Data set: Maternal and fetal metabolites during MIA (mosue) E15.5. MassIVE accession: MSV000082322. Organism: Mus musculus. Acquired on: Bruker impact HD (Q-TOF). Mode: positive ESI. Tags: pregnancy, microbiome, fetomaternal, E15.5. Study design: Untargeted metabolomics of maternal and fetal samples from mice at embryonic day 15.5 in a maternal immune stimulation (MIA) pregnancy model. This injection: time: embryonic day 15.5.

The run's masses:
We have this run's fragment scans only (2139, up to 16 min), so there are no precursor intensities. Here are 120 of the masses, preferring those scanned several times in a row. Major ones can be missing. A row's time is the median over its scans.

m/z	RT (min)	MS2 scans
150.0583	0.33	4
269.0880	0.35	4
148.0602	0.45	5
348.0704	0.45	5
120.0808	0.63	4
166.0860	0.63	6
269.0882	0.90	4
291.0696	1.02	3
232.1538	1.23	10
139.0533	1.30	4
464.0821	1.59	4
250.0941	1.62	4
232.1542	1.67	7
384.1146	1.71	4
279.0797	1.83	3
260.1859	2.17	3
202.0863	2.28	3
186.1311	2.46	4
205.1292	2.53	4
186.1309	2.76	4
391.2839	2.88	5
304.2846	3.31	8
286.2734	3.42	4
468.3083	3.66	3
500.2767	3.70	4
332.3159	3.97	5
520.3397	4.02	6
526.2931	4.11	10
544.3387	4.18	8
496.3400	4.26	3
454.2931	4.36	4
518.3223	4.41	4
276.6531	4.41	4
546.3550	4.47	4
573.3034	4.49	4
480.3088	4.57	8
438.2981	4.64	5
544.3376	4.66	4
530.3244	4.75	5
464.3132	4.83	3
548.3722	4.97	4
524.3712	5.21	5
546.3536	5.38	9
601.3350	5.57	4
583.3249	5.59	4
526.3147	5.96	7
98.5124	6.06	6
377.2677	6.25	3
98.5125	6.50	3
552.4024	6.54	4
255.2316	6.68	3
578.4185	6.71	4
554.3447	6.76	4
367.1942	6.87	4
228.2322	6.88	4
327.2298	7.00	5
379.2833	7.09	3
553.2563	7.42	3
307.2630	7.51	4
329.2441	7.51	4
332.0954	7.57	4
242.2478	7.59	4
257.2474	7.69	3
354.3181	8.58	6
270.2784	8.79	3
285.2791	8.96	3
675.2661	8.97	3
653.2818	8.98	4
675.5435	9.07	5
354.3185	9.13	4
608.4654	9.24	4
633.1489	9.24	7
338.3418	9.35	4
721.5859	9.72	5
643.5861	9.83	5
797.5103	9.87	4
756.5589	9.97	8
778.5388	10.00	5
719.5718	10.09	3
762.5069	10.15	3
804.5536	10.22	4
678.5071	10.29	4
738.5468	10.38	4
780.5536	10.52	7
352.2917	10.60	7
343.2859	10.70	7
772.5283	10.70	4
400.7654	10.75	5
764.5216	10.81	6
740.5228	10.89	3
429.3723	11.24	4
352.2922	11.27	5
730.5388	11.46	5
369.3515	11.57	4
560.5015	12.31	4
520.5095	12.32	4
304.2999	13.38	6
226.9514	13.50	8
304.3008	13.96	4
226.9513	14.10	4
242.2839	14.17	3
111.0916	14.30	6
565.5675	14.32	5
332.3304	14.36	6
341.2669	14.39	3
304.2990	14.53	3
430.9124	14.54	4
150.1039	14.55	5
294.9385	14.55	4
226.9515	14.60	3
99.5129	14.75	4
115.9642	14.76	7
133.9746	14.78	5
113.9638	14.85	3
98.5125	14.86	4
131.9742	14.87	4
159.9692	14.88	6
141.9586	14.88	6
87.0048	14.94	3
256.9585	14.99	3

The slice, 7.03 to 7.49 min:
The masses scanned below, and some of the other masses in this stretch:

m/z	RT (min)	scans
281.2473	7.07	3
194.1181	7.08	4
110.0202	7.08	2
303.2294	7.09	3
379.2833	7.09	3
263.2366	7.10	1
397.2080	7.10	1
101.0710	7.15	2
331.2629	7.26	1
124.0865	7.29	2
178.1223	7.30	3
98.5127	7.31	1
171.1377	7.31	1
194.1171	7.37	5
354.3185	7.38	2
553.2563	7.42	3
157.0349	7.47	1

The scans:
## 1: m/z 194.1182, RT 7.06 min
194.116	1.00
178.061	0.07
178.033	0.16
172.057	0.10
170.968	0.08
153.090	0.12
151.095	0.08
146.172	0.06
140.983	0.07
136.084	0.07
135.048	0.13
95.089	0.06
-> Best ion formula, uncertain: C11H16NO2+. A better scan would help confirm this.

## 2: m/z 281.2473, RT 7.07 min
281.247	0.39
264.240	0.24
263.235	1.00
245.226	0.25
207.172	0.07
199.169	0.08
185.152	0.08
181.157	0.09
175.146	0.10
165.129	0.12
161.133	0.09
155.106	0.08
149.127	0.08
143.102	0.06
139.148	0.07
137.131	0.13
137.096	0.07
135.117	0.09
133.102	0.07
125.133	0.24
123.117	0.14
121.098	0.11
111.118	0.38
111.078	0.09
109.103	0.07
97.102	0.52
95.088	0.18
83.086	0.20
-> Ion formula C18H33O2+; adduct and structure open.
Assigned peaks:
m/z 83.086 C6H11+
m/z 123.117 C9H15+
m/z 125.133 C9H17+
m/z 135.117 C10H15+
m/z 137.096 C9H13O+
m/z 137.131 C10H17+
m/z 139.148 C10H19+
m/z 155.106 C9H15O2+
m/z 181.157 C12H21O+
m/z 185.152 C11H21O2+ loss of C7H12
m/z 199.169 C12H23O2+ loss of C6H10
m/z 207.172 C14H23O+ loss of C4H10O
m/z 245.226 C18H29+ loss of 2 H2O
m/z 263.235 C18H31O+ loss of H2O
m/z 281.247 C18H33O2+ precursor

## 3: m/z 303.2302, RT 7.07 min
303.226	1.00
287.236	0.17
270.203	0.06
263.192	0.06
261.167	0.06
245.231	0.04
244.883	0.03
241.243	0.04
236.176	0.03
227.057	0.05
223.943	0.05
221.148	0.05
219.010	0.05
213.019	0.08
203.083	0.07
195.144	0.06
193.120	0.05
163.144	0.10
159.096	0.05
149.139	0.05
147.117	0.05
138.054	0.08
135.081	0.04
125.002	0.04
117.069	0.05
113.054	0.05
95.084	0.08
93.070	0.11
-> Ion formula C18H32NaO2+; adduct and structure open. This ion alone may not settle the call.

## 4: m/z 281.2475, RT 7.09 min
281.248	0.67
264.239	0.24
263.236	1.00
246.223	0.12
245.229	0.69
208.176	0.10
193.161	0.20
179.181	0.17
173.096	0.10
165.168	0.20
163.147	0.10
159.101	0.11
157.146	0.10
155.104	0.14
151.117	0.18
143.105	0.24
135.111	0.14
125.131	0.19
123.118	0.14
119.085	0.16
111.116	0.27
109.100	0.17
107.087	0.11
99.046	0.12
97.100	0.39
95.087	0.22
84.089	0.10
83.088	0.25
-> Ion formula C18H33O2+; adduct and structure open.

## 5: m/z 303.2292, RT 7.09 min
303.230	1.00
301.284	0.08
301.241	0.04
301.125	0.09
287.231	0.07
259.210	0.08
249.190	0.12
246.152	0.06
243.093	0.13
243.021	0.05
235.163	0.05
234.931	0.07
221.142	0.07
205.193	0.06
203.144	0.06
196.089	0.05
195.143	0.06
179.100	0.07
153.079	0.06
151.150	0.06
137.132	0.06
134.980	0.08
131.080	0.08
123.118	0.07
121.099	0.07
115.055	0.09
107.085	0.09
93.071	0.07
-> Ion formula C18H32NaO2+; adduct and structure open. This ion alone may not settle the call.

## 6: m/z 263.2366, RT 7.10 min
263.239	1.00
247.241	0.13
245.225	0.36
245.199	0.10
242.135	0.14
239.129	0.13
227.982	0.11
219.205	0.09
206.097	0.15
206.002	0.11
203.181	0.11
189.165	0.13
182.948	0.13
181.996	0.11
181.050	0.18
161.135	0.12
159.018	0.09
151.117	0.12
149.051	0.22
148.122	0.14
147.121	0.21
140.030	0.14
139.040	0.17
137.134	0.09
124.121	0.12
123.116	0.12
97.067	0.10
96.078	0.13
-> Neutral losses: H2O to 245.225. By mass alone: 123.116 C9H15+.

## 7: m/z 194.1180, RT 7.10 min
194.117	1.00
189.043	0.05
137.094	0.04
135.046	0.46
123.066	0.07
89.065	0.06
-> Best ion formula, uncertain: C11H16NO2+. A better scan would help confirm this.

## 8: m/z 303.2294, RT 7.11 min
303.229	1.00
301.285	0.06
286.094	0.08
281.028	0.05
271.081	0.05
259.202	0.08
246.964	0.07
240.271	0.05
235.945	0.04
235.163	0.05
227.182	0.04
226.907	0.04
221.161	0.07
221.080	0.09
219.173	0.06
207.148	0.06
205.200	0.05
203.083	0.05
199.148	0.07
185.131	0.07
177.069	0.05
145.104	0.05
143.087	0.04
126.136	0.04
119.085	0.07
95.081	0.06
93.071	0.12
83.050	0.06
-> Ion formula C18H32NaO2+; adduct and structure open. This ion alone may not settle the call.

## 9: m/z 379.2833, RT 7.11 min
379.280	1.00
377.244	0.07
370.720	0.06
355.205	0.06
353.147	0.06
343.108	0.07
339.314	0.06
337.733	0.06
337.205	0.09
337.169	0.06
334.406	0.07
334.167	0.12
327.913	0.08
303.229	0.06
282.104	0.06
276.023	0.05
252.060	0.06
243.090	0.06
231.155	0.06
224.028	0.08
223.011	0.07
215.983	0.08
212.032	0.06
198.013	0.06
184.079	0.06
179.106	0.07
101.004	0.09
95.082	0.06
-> Best ion formula, uncertain: C23H39O4+. A better scan would help confirm this.

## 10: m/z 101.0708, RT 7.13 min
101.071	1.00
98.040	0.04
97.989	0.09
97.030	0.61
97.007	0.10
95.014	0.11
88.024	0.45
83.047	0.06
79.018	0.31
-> Likely formula C4H8N2O ([M+H]+, ion C4H9N2O+).

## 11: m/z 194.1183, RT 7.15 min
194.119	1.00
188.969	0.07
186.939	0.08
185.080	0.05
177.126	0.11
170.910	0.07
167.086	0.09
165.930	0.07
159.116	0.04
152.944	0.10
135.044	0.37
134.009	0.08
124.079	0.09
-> Neutral losses: C3H9N to 135.044.

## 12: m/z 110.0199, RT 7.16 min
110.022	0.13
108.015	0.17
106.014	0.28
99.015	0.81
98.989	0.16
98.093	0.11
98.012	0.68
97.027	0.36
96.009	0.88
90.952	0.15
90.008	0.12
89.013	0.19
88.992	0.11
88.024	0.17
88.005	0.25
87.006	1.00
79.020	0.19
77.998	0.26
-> Reads as inorganic or metal-containing ion.

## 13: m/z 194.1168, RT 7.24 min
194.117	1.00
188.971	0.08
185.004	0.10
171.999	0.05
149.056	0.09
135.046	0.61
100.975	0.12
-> Best ion formula, uncertain: C11H16NO2+.

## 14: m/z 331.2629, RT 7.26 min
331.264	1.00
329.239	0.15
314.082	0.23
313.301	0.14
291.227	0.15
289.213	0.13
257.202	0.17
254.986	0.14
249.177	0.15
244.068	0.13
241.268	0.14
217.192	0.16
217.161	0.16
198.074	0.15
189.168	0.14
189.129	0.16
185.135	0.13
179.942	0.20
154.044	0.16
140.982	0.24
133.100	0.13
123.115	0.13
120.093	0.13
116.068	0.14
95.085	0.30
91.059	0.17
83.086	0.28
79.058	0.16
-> Ion formula C22H35O2+; adduct and structure open. Some main peaks are unassigned, so the spectrum may be mixed.

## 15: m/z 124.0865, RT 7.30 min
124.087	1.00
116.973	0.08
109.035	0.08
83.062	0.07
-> Best ion formula, uncertain: C6H10N3+.

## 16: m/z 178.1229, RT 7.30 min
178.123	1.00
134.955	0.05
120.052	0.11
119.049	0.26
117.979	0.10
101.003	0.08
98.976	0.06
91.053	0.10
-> Ion formula C11H16NO+; adduct and structure open.

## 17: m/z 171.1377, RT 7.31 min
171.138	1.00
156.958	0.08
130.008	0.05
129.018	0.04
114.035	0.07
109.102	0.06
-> Likely formula C10H18O2 ([M+H]+, ion C10H19O2+).

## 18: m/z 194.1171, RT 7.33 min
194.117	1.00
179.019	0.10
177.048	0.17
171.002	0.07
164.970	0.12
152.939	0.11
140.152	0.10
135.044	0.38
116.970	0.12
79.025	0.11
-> Best ion formula, uncertain: C11H16NO2+.

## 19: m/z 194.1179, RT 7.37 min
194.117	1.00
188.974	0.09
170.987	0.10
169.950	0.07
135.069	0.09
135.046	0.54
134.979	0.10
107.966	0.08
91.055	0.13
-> Best ion formula, uncertain: C11H16NO2+.

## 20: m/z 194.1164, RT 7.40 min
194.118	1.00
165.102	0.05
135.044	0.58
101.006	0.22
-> Best ion formula, uncertain: C11H16NO2+.
Assigned peaks:
m/z 135.044 C8H7O2+ loss of C3H9N
m/z 194.118 C11H16NO2+ precursor

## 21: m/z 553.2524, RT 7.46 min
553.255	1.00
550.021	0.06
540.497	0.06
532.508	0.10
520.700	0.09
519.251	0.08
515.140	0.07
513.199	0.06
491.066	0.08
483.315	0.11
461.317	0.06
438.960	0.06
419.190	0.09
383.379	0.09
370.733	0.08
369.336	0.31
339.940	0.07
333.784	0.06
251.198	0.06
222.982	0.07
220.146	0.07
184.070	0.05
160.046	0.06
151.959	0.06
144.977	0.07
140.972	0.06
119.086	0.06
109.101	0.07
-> By mass alone: 119.086 C9H11+, 109.101 C8H13+.

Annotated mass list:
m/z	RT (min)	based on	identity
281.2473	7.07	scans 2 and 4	C18H33O2+
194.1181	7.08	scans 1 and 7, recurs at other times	tentatively C11H16NO2+ (perhaps background, or a peak's tail)
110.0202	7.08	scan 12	probably an inorganic or metal-containing ion
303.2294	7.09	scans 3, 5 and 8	probably C18H32NaO2+
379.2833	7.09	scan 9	tentatively C23H39O4+
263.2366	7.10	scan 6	unknown
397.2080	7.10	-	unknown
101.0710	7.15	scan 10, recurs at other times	probably C4H8N2O [M+H]+ (perhaps background, or a peak's tail)
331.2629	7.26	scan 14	probably C22H35O2+ (the spectrum may be mixed)
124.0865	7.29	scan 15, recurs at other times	tentatively C6H10N3+ (perhaps background, or a peak's tail)
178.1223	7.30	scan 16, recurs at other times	probably C11H16NO+ (perhaps background, or a peak's tail)
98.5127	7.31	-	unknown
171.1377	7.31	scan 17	probably C10H18O2 [M+H]+
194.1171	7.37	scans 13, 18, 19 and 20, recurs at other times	tentatively C11H16NO2+ (perhaps background, or a peak's tail)
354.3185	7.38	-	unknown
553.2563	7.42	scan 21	unknown
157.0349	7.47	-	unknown